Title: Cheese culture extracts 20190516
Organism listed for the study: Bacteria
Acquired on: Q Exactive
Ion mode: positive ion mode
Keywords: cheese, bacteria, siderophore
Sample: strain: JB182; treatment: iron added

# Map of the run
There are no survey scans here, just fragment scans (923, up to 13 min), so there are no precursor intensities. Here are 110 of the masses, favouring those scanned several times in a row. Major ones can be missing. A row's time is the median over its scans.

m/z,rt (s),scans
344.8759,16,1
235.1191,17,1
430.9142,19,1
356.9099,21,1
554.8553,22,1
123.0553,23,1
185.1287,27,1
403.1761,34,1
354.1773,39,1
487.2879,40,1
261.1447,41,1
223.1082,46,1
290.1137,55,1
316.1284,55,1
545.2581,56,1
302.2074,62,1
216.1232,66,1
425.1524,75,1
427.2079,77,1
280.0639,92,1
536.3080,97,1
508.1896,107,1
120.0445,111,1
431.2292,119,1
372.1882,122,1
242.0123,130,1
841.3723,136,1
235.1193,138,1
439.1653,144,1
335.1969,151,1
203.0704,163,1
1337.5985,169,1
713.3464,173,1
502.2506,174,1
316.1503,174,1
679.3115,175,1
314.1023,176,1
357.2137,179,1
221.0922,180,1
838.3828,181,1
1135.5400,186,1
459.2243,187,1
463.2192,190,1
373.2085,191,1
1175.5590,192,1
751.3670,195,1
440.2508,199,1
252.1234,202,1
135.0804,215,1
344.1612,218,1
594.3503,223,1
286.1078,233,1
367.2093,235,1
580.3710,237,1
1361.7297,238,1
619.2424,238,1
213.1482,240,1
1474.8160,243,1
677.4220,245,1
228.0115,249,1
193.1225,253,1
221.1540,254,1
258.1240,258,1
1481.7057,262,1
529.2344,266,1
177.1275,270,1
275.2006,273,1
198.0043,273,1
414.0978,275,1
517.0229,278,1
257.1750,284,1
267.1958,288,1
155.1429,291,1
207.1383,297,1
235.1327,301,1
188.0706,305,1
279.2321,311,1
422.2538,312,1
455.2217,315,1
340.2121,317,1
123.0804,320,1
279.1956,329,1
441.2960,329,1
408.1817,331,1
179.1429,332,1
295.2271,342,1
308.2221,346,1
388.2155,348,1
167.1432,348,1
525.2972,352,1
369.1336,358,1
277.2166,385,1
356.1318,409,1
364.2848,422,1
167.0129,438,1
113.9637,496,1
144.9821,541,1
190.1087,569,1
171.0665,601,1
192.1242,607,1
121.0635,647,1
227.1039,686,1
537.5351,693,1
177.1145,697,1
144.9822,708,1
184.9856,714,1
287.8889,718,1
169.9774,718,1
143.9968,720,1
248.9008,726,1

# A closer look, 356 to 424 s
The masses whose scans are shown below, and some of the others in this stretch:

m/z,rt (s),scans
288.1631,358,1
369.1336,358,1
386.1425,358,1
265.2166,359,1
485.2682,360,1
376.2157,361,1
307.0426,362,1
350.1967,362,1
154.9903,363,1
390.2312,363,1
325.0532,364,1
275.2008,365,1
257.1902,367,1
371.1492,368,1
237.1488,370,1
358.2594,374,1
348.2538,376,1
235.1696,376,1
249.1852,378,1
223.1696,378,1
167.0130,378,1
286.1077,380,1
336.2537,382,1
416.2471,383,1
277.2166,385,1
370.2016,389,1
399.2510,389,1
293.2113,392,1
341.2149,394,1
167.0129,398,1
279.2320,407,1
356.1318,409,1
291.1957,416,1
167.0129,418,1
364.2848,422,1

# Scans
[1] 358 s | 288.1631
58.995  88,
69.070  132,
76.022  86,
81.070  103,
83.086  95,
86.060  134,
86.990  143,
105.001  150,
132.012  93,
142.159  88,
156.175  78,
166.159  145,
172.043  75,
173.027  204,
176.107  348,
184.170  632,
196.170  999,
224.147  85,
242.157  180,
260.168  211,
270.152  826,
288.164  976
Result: Composition C14H26NO3S+; not identified further. Estimated probability 0.95.
Peaks: 288.164 C14H26NO3S+ (precursor); 270.152 C14H24NO2S+ (loss of H2O); 260.168 C13H26NO2S+ (loss of CO); 242.157 C13H24NOS+ (loss of CH2O2); 224.147 C13H22NS+ (loss of CH2O2 + H2O); 196.170 C12H22NO+ (loss of C2H4O2S); 184.170 C11H22NO+; 176.107 C11H14NO+; 173.027 C7H9O3S+; 172.043 C7H10NO2S+; 166.159 C11H20N+; 156.175 C10H22N+; 142.159 C9H20N+; 132.012 C4H6NO2S+; 105.001 C3H5O2S+; 86.990 C3H3OS+; 86.060 C4H8NO+; 83.086 C6H11+; 81.070 C6H9+; 76.022 C2H6NS+; 69.070 C5H9+; 58.995 C2H3S+

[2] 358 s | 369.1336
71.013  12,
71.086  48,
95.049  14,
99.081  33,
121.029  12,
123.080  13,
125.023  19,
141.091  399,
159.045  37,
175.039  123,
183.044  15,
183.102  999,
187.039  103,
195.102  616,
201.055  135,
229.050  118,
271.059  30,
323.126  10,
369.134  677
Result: Composition C21H21O6+; not identified further. Estimated probability 0.92.
Peaks: 369.134 C21H21O6+ (precursor); 229.050 C13H9O4+; 201.055 C12H9O3+; 195.102 C11H15O3+; 187.039 C11H7O3+; 183.102 C10H15O3+; 175.039 C10H7O3+; 141.091 C8H13O2+; 71.086 C5H11+

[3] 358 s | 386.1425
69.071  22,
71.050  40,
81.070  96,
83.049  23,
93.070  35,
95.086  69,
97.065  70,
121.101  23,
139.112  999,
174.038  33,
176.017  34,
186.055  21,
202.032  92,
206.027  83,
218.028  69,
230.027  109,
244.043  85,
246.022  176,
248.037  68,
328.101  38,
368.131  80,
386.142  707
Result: Candidate ion formulas, none certain: C15H25NNaO9+, score 0.55; C21H24NO4S+, score 0.44. Top candidate: [M+Na]+ of C15H25NO9. Assuming C15H25NNaO9+: assigned ions: 368.131 C15H23NNaO8+, 246.022 C6H9NNaO8+, 244.043 C7H11NNaO7+, 230.027 C6H9NNaO7+, 218.028 C5H9NNaO7+, 206.027 C4H9NNaO7+, 202.032 C5H9NNaO6+, 139.112 C9H15O+, 97.065 C6H9O+, 95.086 C7H11+, 81.070 C6H9+.

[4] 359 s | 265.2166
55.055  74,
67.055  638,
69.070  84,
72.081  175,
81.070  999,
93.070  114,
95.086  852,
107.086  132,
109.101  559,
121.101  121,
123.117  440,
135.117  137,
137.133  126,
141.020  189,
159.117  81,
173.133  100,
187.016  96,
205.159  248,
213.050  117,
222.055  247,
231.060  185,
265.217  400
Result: Composition C17H29O2+; not identified further. Estimated probability 1.00. Class: Fatty Acyls.
Peaks: 265.217 C17H29O2+ (precursor); 205.159 C14H21O+ (loss of C3H8O); 137.133 C10H17+; 135.117 C10H15+; 123.117 C9H15+; 121.101 C9H13+; 109.101 C8H13+; 107.086 C8H11+; 95.086 C7H11+; 93.070 C7H9+; 81.070 C6H9+; 69.070 C5H9+; 67.055 C5H7+; 55.055 C4H7+

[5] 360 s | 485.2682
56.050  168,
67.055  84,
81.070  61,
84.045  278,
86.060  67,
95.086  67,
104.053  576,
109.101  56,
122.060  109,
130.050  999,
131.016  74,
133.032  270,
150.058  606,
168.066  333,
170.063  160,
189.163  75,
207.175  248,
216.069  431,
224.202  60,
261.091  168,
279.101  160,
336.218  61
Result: Candidate ion formulas, none certain: C24H41N2O6S+, score 0.36. Fragments with one fitting formula: 168.066 C8H10NO3+, 130.050 C5H8NO3+, 122.060 C7H8NO+, 109.101 C8H13+, 95.086 C7H11+, 86.060 C4H8NO+, 84.045 C4H6NO+, 81.070 C6H9+, 67.055 C5H7+, 56.050 C3H6N+.

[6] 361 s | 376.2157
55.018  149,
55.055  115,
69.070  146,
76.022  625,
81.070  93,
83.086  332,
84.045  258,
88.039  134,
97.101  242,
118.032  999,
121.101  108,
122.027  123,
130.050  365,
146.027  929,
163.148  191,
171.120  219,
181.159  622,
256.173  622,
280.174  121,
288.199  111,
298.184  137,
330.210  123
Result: Likely formula C18H33NO5S ([M+H]+, ion C18H34NO5S+). Estimated probability 0.99. Class: Carboxylic acids and derivatives.
Peaks: 330.210 C17H32NO3S+ (loss of CH2O2); 298.184 C16H28NO2S+ (loss of C2H6O3); 288.199 C15H30NO2S+ (loss of C3H4O3); 280.174 C16H26NOS+; 256.173 C14H26NOS+; 181.159 C12H21O+; 171.120 C10H19S+; 163.148 C12H19+; 146.027 C5H8NO2S+; 130.050 C5H8NO3+; 122.027 C3H8NO2S+; 121.101 C9H13+; 118.032 C4H8NOS+; 97.101 C7H13+; 88.039 C3H6NO2+; 84.045 C4H6NO+; 83.086 C6H11+; 81.070 C6H9+; 76.022 C2H6NS+; 69.070 C5H9+; 55.055 C4H7+; 55.018 C3H3O+

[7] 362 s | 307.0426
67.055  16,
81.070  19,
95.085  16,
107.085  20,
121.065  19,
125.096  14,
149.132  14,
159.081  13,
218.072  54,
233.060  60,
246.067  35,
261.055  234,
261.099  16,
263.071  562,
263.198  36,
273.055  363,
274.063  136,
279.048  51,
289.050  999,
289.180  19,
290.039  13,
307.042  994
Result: Best ion formula, uncertain: C18H11O3S+. This ion alone may not settle the call. Estimated probability 0.68.
Peaks: 307.042 C18H11O3S+ (precursor); 279.048 C17H11O2S+ (loss of CO); 274.063 C18H10O3+•; 263.071 C17H11O3+ (loss of CS); 261.055 C17H9O3+ (loss of CH2S); 233.060 C16H9O2+ (loss of C2H2OS)

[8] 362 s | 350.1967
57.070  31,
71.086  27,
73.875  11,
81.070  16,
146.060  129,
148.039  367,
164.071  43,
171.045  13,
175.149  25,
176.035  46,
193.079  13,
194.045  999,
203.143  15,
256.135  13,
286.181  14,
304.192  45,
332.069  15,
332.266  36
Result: Likely formula C19H27NO5 ([M+H]+, ion C19H28NO5+). Estimated probability 0.80.
Peaks: 304.192 C18H26NO3+ (loss of CH2O2); 194.045 C9H8NO4+; 176.035 C9H6NO3+; 164.071 C9H10NO2+; 148.039 C8H6NO2+; 146.060 C9H8NO+

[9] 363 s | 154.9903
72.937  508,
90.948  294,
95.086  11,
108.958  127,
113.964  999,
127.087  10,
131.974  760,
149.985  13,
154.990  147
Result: Likely inorganic or metal-containing ion. Estimated probability 0.80.

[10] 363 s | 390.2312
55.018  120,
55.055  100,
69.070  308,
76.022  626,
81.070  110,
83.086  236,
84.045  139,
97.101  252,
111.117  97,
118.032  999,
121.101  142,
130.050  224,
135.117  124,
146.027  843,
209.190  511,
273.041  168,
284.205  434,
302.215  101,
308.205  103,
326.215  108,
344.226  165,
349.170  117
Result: Likely formula C19H35NO5S ([M+H]+, ion C19H36NO5S+). Estimated probability 0.99.
Ranked candidates for C19H35NO5S [M+H]+: CCCCCCCCCCCC(CC(=O)O)SCC(NC(C)=O)C(=O)O (in silico), p=0.11; CCCCCCCCC(C)C(SCC(NC(C)=O)C(=O)O)C(C)C(=O)O (in silico), p=0.03; CCCCCCCCCCCC(O)CC(=O)SCC(NC(C)=O)C(=O)O (in silico), p=0.03; something else, p=0.83
Peaks: 344.226 C18H34NO3S+ (loss of CH2O2); 326.215 C18H32NO2S+ (loss of CH2O2 + H2O); 308.205 C18H30NOS+; 302.215 C16H32NO2S+ (loss of C3H4O3); 284.205 C16H30NOS+; 209.190 C14H25O+; 146.027 C5H8NO2S+; 135.117 C10H15+; 130.050 C5H8NO3+; 121.101 C9H13+; 118.032 C4H8NOS+; 111.117 C8H15+; 97.101 C7H13+; 84.045 C4H6NO+; 83.086 C6H11+; 81.070 C6H9+; 76.022 C2H6NS+; 69.070 C5H9+; 55.055 C4H7+; 55.018 C3H3O+

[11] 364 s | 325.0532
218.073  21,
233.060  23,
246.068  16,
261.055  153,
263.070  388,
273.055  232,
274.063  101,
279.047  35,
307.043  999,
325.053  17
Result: Best ion formula, uncertain: C18H13O4S+. Estimated probability 0.70.
Peaks: 325.053 C18H13O4S+ (precursor); 307.043 C18H11O3S+ (loss of H2O); 274.063 C18H10O3+•; 263.070 C17H11O3+ (loss of CH2OS); 261.055 C17H9O3+ (loss of CH4OS)

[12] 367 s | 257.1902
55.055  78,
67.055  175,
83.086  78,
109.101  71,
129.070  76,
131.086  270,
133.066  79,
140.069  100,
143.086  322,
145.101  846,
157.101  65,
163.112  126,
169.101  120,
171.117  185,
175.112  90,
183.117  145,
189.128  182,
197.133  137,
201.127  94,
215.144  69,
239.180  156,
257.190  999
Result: Composition C18H25O+; not identified further. Estimated probability 0.99.
Peaks: 257.190 C18H25O+ (precursor); 239.180 C18H23+ (loss of H2O); 215.144 C15H19O+ (loss of C3H6); 201.127 C14H17O+ (loss of C4H8); 197.133 C15H17+ (loss of C3H8O); 189.128 C13H17O+ (loss of C5H8); 183.117 C14H15+ (loss of C4H10O); 175.112 C12H15O+ (loss of C6H10); 171.117 C13H15+ (loss of C5H10O); 169.101 C13H13+ (loss of C5H12O); 163.112 C11H15O+ (loss of C7H10); 157.101 C12H13+; 145.101 C11H13+; 143.086 C11H11+; 133.066 C9H9O+; 131.086 C10H11+; 129.070 C10H9+; 109.101 C8H13+; 83.086 C6H11+; 67.055 C5H7+; 55.055 C4H7+

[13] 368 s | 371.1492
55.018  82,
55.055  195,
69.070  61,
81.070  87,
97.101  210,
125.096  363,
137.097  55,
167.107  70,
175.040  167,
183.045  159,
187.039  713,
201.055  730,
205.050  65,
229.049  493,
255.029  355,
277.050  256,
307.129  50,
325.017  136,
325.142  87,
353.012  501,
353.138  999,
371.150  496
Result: Best ion formula, uncertain: C21H23O6+. Estimated probability 0.89.
Peaks: 371.150 C21H23O6+ (precursor); 353.138 C21H21O5+ (loss of H2O); 229.049 C13H9O4+; 205.050 C11H9O4+; 201.055 C12H9O3+; 187.039 C11H7O3+; 183.045 C12H7O2+; 175.040 C10H7O3+; 167.107 C10H15O2+; 137.097 C9H13O+; 125.096 C8H13O+; 97.101 C7H13+; 81.070 C6H9+; 69.070 C5H9+; 55.055 C4H7+; 55.018 C3H3O+

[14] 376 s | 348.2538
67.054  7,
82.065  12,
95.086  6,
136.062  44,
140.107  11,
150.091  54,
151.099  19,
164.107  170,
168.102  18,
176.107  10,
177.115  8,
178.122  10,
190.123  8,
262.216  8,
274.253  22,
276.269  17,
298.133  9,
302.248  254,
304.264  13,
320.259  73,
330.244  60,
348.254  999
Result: Composition C21H34NO3+; not identified further. Estimated probability 1.00.
Peaks: 348.254 C21H34NO3+ (precursor); 330.244 C21H32NO2+ (loss of H2O); 320.259 C20H34NO2+ (loss of CO); 304.264 C20H34NO+ (loss of CO2); 302.248 C20H32NO+ (loss of CH2O2); 276.269 C19H34N+ (loss of C2O3); 274.253 C19H32N+ (loss of C2H2O3); 178.122 C11H16NO+; 176.107 C11H14NO+; 168.102 C9H14NO2+; 164.107 C10H14NO+; 150.091 C9H12NO+; 140.107 C8H14NO+; 82.065 C5H8N+

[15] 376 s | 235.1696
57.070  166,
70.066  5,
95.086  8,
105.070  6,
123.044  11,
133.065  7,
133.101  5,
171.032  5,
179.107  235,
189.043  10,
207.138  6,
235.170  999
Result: Composition C15H23O2+; not identified further. Estimated probability 1.00.
Peaks: 235.170 C15H23O2+ (precursor); 179.107 C11H15O2+ (loss of C4H8); 123.044 C7H7O2+; 57.070 C4H9+

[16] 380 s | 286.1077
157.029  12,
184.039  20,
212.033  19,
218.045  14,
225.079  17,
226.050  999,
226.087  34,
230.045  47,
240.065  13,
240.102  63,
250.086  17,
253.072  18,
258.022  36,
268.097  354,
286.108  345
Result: Likely formula C16H15NO4 ([M+H]+, ion C16H16NO4+). Estimated probability 0.78.
Peaks: 286.108 C16H16NO4+ (precursor); 268.097 C16H14NO3+ (loss of H2O); 240.102 C15H14NO2+ (loss of CH2O2); 230.045 C12H8NO4+ (loss of C4H8); 226.050 C13H8NO3+ (loss of C3H8O)

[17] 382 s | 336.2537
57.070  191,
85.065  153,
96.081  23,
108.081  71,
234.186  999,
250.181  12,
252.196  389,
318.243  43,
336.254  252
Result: Composition C20H34NO3+; not identified further. Estimated probability 1.00.
Peaks: 336.254 C20H34NO3+ (precursor); 318.243 C20H32NO2+ (loss of H2O); 252.196 C15H26NO2+ (loss of C5H8O); 234.186 C15H24NO+; 108.081 C7H10N+; 85.065 C5H9O+; 57.070 C4H9+

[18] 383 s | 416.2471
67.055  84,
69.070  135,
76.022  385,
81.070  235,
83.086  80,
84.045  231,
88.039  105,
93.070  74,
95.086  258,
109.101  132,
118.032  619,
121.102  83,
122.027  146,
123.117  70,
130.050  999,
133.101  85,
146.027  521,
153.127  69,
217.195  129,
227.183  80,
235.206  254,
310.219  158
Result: Likely formula C21H37NO5S ([M+H]+, ion C21H38NO5S+). Estimated probability 0.89.
Peaks: 310.219 C18H32NOS+; 235.206 C16H27O+; 227.183 C14H27S+; 217.195 C16H25+; 153.127 C10H17O+; 146.027 C5H8NO2S+; 133.101 C10H13+; 130.050 C5H8NO3+; 123.117 C9H15+; 122.027 C3H8NO2S+; 121.102 C9H13+; 118.032 C4H8NOS+; 109.101 C8H13+; 95.086 C7H11+; 93.070 C7H9+; 88.039 C3H6NO2+; 84.045 C4H6NO+; 83.086 C6H11+; 81.070 C6H9+; 76.022 C2H6NS+; 69.070 C5H9+; 67.055 C5H7+

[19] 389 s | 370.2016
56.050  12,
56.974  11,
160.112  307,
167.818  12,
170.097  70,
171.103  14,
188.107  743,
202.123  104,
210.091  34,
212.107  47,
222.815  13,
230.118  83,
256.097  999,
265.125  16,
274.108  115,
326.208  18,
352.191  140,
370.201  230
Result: Composition C22H28NO4+; not identified further. Estimated probability 0.99.
Peaks: 370.201 C22H28NO4+ (precursor); 352.191 C22H26NO3+ (loss of H2O); 274.108 C15H16NO4+ (loss of C7H12); 256.097 C15H14NO3+; 230.118 C14H16NO2+; 212.107 C14H14NO+; 202.123 C13H16NO+; 188.107 C12H14NO+; 170.097 C12H12N+; 160.112 C11H14N+

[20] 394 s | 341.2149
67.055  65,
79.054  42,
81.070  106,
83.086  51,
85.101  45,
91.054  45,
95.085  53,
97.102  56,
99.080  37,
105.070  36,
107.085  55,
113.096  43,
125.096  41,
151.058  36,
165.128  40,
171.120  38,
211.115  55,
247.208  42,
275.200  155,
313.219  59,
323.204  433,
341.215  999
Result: Best ion formula, uncertain: C19H33O3S+. Estimated probability 0.53.
Peaks: 341.215 C19H33O3S+ (precursor); 323.204 C19H31O2S+ (loss of H2O); 313.219 C18H33O2S+ (loss of CO); 275.200 C18H27O2+; 211.115 C12H19OS+; 171.120 C10H19S+; 165.128 C11H17O+; 151.058 C9H11S+; 125.096 C8H13O+; 113.096 C7H13O+; 107.085 C8H11+; 105.070 C8H9+; 99.080 C6H11O+; 97.102 C7H13+; 95.085 C7H11+; 91.054 C7H7+; 85.101 C6H13+; 83.086 C6H11+; 81.070 C6H9+; 79.054 C6H7+; 67.055 C5H7+

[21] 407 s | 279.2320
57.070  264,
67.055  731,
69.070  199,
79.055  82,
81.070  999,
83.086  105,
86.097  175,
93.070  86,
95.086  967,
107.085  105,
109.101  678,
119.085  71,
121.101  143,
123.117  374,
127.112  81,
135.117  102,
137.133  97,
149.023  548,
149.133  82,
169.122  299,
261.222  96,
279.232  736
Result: C18H32O3, seen as [M+H-H2O]+: FA 18:2;O. Class: fatty acid.
Peaks: 279.232 C18H31O2+ (precursor); 261.222 C18H29O+ (loss of H2O); 149.133 C11H17+; 137.133 C10H17+; 135.117 C10H15+; 123.117 C9H15+; 121.101 C9H13+; 119.085 C9H11+; 109.101 C8H13+; 107.085 C8H11+; 95.086 C7H11+; 93.070 C7H9+; 83.086 C6H11+; 81.070 C6H9+; 79.055 C6H7+; 69.070 C5H9+; 67.055 C5H7+; 57.070 C4H9+

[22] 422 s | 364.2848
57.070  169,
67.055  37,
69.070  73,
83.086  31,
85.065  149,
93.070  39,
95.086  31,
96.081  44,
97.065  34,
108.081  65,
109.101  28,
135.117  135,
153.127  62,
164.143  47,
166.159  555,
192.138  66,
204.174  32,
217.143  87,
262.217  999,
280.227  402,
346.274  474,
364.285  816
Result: Likely formula C22H37NO3 ([M+H]+, ion C22H38NO3+). Estimated probability 0.98.
Peaks: 364.285 C22H38NO3+ (precursor); 346.274 C22H36NO2+ (loss of H2O); 280.227 C17H30NO2+ (loss of C5H8O); 262.217 C17H28NO+; 192.138 C12H18NO+; 166.159 C11H20N+; 164.143 C11H18N+; 153.127 C10H17O+; 135.117 C10H15+; 108.081 C7H10N+; 96.081 C6H10N+; 85.065 C5H9O+; 69.070 C5H9+; 57.070 C4H9+

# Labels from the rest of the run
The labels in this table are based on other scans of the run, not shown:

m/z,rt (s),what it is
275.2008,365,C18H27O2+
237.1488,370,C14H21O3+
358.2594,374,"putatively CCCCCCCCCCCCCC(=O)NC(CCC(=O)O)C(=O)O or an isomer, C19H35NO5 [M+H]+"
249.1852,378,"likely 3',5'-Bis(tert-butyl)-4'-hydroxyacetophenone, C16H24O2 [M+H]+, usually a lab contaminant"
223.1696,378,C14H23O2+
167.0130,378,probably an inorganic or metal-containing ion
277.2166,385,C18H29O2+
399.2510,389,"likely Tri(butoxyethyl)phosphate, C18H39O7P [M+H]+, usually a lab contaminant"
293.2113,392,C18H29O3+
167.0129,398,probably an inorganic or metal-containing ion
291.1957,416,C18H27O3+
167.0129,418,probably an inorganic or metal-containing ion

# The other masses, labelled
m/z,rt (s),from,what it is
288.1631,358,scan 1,C14H26NO3S+
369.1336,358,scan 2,C21H21O6+
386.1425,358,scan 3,not assigned
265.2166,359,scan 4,C17H29O2+
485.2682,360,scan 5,not assigned
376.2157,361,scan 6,probably C18H33NO5S [M+H]+
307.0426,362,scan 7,tentatively C18H11O3S+
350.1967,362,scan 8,probably C19H27NO5 [M+H]+
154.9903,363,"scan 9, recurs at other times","probably an inorganic or metal-containing ion (perhaps background, or a peak's tail)"
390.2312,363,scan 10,probably C19H35NO5S [M+H]+
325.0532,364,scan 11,tentatively C18H13O4S+
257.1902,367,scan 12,C18H25O+
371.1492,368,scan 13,tentatively C21H23O6+
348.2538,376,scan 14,C21H34NO3+
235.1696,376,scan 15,C15H23O2+
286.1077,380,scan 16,probably C16H15NO4 [M+H]+
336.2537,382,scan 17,C20H34NO3+
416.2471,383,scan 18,probably C21H37NO5S [M+H]+
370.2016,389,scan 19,C22H28NO4+
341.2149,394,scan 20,tentatively C19H33O3S+
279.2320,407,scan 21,"putatively FA 18:2;O, C18H32O3 [M+H-H2O]+"
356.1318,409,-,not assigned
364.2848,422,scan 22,probably C22H37NO3 [M+H]+